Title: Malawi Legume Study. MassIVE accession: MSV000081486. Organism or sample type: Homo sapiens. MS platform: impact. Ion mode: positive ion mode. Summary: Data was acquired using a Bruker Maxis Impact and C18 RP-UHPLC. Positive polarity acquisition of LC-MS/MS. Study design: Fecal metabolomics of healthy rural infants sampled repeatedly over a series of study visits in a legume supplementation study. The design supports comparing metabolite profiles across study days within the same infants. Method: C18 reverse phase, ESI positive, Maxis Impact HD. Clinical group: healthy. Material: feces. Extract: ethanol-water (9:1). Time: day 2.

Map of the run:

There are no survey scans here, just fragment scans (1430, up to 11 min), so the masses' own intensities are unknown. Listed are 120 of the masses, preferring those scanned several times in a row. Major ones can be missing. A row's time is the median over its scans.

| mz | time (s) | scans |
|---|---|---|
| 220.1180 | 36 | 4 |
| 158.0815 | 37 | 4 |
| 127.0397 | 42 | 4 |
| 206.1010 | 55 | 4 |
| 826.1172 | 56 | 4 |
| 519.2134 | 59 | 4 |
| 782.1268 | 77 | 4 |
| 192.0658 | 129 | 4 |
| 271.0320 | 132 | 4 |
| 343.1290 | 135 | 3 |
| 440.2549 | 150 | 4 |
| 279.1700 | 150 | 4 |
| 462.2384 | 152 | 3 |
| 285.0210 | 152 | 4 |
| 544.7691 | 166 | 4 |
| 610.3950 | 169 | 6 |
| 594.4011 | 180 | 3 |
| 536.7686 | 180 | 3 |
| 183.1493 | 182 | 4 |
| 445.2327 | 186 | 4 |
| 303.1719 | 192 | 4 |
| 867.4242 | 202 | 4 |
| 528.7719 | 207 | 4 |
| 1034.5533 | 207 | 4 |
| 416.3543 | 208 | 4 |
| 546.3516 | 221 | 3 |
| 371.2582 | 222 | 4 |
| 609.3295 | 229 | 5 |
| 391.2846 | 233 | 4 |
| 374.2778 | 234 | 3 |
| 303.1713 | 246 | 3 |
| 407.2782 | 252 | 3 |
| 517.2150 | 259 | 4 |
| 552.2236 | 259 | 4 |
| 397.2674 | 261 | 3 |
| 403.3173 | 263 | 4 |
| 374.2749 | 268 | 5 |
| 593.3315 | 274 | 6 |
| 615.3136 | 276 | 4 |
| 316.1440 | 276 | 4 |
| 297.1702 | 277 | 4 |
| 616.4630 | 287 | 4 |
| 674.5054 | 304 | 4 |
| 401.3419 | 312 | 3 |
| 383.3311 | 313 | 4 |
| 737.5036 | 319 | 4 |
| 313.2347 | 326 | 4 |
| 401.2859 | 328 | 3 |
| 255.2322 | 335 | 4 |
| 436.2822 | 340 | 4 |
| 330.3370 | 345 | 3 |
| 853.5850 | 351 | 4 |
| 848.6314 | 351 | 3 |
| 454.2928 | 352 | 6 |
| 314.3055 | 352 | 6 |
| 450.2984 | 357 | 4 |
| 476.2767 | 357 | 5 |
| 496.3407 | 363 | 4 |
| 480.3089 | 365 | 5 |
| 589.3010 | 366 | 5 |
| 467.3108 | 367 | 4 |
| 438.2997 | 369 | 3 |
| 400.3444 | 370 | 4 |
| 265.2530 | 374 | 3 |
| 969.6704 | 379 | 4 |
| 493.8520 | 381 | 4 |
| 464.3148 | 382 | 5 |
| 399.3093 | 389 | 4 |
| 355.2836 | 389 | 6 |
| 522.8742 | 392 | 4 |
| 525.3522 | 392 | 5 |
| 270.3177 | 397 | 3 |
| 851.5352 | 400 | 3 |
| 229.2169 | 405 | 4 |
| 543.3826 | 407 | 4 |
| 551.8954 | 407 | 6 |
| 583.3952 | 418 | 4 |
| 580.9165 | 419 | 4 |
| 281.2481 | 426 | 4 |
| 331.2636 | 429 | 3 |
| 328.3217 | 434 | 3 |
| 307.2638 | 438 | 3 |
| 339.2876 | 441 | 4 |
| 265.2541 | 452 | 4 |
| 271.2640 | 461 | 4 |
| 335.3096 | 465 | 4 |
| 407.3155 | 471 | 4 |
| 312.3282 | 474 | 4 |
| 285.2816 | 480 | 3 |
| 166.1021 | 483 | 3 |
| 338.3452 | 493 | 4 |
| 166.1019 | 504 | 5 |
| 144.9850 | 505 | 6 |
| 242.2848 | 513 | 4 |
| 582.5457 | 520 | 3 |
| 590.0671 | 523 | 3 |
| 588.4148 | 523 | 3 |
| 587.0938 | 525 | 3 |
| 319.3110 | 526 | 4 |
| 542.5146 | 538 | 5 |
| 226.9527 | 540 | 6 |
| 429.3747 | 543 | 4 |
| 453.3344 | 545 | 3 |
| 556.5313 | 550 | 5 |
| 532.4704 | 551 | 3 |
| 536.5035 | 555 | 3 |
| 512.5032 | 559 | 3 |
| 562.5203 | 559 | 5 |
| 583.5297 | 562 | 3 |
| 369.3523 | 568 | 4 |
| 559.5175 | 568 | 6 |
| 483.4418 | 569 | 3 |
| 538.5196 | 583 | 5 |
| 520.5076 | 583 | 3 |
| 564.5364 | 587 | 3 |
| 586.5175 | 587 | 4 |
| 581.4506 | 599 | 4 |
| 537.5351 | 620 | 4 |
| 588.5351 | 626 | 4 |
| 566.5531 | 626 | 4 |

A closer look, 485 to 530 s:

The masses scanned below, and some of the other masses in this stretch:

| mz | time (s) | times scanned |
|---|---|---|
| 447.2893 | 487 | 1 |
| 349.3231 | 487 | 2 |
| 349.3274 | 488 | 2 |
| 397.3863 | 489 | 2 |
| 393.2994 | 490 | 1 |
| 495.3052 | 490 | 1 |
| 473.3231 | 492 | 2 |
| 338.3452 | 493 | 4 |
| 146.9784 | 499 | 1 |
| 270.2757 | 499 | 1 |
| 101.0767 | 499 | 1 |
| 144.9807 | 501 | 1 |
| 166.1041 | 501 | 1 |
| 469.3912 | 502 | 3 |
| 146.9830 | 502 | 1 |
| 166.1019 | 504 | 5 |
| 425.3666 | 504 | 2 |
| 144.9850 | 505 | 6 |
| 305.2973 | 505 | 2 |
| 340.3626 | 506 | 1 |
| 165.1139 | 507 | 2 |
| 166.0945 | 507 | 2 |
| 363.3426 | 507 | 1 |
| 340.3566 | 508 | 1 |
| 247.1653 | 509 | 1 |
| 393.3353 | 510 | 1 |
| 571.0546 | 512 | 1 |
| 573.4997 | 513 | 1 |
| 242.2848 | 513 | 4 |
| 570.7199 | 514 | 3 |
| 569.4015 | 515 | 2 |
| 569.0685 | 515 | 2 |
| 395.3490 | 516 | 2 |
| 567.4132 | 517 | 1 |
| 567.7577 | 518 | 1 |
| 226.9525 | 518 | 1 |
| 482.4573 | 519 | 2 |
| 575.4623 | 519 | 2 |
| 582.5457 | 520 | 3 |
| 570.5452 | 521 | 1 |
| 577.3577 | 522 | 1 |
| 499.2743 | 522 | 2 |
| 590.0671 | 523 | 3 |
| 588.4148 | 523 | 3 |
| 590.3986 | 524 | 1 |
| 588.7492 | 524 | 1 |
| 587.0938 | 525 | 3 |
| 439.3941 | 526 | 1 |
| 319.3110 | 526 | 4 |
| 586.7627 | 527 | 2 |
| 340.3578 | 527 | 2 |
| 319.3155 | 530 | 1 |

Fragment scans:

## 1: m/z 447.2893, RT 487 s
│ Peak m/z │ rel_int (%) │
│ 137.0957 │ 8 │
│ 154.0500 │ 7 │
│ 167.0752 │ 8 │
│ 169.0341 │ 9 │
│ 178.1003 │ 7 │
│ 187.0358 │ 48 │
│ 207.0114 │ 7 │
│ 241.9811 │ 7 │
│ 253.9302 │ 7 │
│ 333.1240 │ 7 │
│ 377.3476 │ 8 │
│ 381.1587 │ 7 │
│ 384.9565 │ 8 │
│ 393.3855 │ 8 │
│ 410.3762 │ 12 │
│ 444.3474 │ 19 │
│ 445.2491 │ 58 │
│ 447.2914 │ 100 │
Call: Tentative composition C28H40NaO3+. This scan alone may not settle the call.

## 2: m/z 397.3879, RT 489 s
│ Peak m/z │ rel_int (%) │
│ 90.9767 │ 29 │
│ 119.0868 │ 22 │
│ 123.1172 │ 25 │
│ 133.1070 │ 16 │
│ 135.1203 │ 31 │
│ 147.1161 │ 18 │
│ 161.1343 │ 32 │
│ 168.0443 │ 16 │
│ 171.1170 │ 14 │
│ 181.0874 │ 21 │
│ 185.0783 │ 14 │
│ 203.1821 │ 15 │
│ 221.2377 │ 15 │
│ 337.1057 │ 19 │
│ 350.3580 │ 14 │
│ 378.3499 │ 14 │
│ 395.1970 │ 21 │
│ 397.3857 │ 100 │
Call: Tentative composition C29H49+. This scan alone may not settle the call. Some main peaks are unassigned, so the spectrum may be mixed.

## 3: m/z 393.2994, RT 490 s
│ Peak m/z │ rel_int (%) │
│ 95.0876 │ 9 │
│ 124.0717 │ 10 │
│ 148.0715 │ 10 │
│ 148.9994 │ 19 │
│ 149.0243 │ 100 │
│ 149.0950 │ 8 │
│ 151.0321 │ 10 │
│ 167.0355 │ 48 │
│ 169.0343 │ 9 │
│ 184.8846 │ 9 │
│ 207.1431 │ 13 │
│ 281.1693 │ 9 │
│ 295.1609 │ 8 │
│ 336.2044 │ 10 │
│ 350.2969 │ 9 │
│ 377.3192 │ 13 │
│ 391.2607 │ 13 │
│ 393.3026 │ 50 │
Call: Tentative composition C24H41O4+. Estimated probability 0.66.
Peak formulas, by exact mass: 393.3026 precursor; 167.0355 C8H7O4+; 149.0950 C10H13O+; 149.0243 C8H5O3+

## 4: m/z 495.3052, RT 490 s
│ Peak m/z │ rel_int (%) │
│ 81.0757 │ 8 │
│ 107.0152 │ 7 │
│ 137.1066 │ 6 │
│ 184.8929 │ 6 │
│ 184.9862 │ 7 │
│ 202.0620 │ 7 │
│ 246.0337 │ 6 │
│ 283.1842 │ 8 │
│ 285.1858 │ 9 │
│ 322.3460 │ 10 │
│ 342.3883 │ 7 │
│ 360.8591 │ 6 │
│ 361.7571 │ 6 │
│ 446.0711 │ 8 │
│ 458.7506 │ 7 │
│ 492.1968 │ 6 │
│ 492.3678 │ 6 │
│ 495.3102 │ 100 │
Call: Tentative composition C29H44NaO5+. Another ion of the same compound would help confirm this.

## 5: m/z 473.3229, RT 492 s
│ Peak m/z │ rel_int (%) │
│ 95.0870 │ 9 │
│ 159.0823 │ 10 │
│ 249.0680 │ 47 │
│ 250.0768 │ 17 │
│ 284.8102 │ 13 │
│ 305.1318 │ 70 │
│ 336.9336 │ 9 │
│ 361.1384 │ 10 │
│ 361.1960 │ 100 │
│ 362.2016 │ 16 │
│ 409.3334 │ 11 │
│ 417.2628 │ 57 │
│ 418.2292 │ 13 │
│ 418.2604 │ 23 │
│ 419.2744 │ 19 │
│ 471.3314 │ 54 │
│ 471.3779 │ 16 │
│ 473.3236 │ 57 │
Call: Tentative composition C29H45O5+. This scan alone may not settle the call. Some main peaks are unassigned, so the spectrum may be mixed.

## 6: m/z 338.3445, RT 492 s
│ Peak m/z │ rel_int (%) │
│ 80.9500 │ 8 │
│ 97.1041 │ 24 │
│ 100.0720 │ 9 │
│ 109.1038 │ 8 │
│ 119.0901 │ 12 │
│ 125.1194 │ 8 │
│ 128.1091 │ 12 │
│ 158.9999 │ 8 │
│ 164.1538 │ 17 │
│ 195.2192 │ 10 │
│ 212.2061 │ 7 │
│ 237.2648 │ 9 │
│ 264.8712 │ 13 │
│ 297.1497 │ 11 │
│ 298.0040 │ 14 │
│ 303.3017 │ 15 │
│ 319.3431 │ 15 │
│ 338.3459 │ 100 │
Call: Tentative composition C22H44NO+. This scan alone may not settle the call.

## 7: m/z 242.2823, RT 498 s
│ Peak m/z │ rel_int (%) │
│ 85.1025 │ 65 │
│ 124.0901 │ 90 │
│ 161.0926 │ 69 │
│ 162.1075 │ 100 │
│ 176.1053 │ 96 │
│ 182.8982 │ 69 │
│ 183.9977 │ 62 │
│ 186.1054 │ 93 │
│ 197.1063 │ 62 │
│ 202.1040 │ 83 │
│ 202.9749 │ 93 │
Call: Tentative composition C16H36N+. This scan alone may not settle the call.

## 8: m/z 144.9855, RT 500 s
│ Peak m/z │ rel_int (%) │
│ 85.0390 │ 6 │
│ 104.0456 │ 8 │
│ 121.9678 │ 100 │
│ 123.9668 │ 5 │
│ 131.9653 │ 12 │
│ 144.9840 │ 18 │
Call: Reads as inorganic or metal-containing ion. This scan alone may not settle the call. Estimated probability 0.55.

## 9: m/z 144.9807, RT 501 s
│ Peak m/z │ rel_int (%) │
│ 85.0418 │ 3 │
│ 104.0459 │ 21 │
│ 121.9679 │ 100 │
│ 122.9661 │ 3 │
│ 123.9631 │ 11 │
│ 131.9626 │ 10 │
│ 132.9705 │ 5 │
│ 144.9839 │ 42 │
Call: Reads as inorganic or metal-containing ion. Estimated probability 0.80.

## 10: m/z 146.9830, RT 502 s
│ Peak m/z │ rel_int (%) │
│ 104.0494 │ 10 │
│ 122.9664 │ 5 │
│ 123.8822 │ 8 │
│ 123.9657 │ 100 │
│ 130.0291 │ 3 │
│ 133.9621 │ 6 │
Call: Reads as inorganic or metal-containing ion. This scan alone may not settle the call. Estimated probability 0.52.

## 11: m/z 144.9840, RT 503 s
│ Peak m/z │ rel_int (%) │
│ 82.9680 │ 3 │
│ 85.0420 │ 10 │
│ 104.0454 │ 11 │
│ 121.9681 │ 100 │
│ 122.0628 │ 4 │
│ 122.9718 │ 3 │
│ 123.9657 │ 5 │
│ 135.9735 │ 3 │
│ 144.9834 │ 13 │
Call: Tentative composition C5H2N2NaS+. This scan alone may not settle the call. Some main peaks are unassigned, so the spectrum may be mixed.

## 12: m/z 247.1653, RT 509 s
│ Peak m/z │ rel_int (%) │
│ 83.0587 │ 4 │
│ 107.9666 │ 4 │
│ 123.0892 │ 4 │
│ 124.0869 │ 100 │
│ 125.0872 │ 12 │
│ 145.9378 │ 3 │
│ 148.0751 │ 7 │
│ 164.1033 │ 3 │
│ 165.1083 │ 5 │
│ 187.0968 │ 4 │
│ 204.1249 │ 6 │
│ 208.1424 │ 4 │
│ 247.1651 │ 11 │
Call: Tentative composition C12H19N6+. Estimated probability 0.74.
Peak formulas, by exact mass: 247.1651 precursor; 204.1249 C10H14N5+ (loss of C2H5N); 124.0869 C6H10N3+

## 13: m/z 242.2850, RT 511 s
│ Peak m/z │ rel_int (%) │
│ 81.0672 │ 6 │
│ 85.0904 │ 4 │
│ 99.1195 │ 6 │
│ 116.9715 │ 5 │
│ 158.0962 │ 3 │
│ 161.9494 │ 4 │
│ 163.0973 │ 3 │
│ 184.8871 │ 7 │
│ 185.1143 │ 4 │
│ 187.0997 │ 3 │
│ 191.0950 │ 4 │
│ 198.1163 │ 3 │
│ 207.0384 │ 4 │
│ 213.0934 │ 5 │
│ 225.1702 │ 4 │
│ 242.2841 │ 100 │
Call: Tentative composition C16H36N+. This scan alone may not settle the call.

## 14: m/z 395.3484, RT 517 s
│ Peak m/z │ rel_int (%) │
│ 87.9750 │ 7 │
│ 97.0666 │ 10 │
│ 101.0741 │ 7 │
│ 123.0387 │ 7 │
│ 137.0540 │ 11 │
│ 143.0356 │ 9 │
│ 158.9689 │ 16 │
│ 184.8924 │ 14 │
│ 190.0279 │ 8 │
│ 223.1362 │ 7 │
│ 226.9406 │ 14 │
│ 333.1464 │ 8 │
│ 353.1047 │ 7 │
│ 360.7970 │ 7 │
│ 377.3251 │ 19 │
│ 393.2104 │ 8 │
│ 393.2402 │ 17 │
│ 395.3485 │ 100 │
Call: By mass alone: 97.0666 C6H9O+. No formula scored well. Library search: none.

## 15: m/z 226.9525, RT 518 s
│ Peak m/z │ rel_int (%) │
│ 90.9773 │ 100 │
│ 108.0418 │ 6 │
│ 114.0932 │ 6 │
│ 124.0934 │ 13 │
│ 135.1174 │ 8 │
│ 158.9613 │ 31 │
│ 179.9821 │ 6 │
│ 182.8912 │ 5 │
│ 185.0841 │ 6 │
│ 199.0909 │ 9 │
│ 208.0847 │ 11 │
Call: No formula scored well. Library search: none.

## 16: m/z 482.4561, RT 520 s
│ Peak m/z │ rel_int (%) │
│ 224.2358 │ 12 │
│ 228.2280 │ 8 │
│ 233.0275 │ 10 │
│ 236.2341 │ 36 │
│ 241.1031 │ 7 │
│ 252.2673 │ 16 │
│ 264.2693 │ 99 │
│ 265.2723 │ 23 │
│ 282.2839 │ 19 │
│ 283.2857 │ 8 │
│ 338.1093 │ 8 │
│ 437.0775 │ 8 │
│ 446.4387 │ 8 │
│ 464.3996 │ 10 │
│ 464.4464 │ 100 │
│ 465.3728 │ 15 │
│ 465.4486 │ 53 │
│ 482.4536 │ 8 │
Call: A weak lead: Cer 30:1;O2, C30H59NO3, [M+H]+. Estimated probability 0.59.
Peak formulas, by exact mass: 482.4536 precursor; 464.4464 C30H58NO2+ (loss of H2O); 446.4387 C30H56NO+ (loss of 2 H2O); 264.2693 C18H34N+; 252.2673 C17H34N+; 224.2358 C15H30N+

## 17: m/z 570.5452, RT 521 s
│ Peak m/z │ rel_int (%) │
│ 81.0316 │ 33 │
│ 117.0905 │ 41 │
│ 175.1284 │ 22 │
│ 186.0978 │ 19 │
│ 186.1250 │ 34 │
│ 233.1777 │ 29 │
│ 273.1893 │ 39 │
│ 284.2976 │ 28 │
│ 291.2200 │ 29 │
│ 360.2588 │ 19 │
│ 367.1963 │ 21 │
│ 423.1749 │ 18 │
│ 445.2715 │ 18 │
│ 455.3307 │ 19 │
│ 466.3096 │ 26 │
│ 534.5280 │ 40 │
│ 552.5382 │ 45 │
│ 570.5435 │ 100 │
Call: Tentative composition C35H72NO4+.

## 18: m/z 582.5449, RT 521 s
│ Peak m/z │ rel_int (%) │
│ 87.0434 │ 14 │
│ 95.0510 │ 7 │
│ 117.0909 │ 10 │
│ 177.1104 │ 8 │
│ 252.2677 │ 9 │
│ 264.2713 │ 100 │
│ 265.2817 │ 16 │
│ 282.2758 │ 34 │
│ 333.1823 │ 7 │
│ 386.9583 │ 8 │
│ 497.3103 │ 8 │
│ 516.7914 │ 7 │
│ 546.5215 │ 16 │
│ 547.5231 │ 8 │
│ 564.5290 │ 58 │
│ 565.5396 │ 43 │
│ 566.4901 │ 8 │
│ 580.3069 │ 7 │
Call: Likely the lipid Cer 36:1;O3 (C36H71NO4, [M+H]+). Estimated probability 0.72.
Peak formulas, by exact mass: 564.5290 C36H70NO3+ (loss of H2O); 546.5215 C36H68NO2+ (loss of 2 H2O); 282.2758 C18H36NO+; 264.2713 C18H34N+; 252.2677 C17H34N+; 117.0909 C6H13O2+; 95.0510 C6H7O+; 87.0434 C4H7O2+

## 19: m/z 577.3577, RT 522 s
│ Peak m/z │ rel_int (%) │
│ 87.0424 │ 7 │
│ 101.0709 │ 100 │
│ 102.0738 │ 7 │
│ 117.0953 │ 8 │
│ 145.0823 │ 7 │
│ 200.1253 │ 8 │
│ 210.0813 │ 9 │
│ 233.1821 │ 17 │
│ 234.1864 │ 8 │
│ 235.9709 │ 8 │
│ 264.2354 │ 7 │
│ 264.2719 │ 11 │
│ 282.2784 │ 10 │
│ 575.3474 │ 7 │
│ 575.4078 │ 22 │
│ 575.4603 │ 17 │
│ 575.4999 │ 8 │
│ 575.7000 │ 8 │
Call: By mass alone: 101.0709 C4H9N2O+, 87.0424 C4H7O2+. No formula scored well. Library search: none.

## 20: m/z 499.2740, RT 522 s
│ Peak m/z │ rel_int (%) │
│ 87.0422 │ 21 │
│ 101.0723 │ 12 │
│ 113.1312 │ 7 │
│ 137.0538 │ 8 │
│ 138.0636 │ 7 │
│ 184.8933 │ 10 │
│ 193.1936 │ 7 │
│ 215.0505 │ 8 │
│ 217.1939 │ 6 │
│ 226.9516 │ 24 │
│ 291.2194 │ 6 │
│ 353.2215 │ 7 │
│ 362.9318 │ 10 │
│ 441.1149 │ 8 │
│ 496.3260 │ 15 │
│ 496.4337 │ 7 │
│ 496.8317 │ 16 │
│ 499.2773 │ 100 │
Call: By mass alone: 113.1312 C8H17+, 101.0723 C4H9N2O+, 87.0422 C4H7O2+. No formula scored well. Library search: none.

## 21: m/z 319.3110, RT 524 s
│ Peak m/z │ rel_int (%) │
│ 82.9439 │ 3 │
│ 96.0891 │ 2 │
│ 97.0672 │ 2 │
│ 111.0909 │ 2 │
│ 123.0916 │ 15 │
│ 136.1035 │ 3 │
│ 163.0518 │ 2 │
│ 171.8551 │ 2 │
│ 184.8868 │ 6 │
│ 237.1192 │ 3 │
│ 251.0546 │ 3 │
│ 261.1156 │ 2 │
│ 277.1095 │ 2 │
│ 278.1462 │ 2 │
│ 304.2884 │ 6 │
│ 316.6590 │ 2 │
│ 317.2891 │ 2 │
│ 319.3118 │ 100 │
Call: Tentative composition C21H39N2+. This scan alone may not settle the call.

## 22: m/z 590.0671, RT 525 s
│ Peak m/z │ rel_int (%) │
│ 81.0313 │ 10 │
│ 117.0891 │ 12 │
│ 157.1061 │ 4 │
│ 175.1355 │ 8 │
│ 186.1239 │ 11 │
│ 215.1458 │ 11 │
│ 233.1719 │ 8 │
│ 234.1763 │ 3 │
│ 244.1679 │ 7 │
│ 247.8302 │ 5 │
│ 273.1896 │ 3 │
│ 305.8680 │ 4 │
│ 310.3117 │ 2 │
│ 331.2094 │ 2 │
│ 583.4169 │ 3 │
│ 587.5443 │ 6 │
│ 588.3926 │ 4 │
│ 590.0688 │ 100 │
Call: Reads as inorganic or metal-containing ion. This scan alone may not settle the call. Estimated probability 0.77.

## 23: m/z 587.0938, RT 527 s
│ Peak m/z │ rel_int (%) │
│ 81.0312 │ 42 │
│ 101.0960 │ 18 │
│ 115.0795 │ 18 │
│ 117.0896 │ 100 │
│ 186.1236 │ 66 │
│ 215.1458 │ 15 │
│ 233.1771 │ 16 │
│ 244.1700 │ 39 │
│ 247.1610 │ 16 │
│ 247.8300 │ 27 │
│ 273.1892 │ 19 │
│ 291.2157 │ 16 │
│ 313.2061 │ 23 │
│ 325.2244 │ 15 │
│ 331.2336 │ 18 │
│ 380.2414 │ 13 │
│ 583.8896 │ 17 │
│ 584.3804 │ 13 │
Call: No formula scored well. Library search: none.

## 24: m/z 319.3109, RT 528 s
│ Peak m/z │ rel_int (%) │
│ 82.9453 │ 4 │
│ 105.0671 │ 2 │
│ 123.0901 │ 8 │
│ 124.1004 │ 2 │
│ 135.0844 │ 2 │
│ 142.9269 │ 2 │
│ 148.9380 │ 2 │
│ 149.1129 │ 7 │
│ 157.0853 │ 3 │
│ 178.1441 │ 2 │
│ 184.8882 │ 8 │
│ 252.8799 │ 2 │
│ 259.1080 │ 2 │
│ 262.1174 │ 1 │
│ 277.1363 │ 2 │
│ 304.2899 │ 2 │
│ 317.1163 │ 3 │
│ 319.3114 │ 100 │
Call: The ion is C21H39N2+. This scan alone may not settle the call.

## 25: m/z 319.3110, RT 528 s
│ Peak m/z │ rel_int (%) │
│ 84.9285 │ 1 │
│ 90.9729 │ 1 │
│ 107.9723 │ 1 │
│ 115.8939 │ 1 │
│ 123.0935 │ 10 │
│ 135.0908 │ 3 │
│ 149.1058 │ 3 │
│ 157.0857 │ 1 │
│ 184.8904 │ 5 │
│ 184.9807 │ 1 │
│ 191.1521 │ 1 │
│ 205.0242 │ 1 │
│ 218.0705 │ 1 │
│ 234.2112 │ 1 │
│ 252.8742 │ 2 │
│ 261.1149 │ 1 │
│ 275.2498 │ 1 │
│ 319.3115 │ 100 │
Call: Ion C21H39N2+, likely [M+H]+ of C21H38N2; structure open. This scan alone may not settle the call. Estimated probability 0.75.
Peak formulas, by exact mass: 319.3115 precursor; 275.2498 C18H31N2+ (loss of C3H8); 191.1521 C12H19N2+; 149.1058 C9H13N2+; 135.0908 C8H11N2+; 123.0935 C7H11N2+

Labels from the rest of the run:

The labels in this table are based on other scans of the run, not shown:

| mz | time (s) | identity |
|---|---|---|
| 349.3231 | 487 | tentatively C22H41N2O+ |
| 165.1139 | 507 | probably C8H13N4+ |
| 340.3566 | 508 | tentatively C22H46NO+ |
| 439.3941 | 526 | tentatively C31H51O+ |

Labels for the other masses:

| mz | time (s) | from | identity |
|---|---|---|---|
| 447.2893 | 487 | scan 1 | tentatively C28H40NaO3+ |
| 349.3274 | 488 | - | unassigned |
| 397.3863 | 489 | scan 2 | tentatively C29H49+ (the spectrum may be mixed) |
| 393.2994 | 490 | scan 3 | tentatively C24H41O4+ |
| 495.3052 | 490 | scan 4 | tentatively C29H44NaO5+ |
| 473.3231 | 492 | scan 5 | tentatively C29H45O5+ (the spectrum may be mixed) |
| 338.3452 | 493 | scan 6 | tentatively C22H44NO+ |
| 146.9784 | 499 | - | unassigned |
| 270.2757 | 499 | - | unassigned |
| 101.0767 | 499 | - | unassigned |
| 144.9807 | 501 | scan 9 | probably an inorganic or metal-containing ion |
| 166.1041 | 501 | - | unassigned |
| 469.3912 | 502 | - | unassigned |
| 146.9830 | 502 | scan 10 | probably an inorganic or metal-containing ion |
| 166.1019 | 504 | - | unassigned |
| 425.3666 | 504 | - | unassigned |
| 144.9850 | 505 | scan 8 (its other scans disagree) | probably an inorganic or metal-containing ion |
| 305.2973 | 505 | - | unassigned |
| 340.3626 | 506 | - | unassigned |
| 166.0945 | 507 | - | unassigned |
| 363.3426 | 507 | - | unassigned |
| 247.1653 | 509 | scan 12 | tentatively C12H19N6+ |
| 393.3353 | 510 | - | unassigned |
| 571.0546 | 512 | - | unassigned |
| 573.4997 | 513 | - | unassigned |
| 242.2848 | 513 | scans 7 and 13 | tentatively C16H36N+ |
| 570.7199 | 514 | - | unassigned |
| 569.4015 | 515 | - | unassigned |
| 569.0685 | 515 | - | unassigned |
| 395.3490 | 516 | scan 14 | unassigned |
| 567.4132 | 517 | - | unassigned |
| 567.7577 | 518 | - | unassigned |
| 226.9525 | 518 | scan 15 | unassigned |
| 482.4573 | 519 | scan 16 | tentatively Cer 30:1;O2, C30H59NO3 [M+H]+ |
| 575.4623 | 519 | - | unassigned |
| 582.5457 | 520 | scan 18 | likely Cer 36:1;O3, C36H71NO4 [M+H]+ |
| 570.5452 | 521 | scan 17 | tentatively C35H72NO4+ |
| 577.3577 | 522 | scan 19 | unassigned |
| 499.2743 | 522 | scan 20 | unassigned |
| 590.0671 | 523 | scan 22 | probably an inorganic or metal-containing ion |
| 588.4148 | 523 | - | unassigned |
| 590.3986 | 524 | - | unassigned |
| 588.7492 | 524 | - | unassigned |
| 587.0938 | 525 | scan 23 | unassigned |
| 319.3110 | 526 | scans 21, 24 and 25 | probably C21H38N2 [M+H]+ |
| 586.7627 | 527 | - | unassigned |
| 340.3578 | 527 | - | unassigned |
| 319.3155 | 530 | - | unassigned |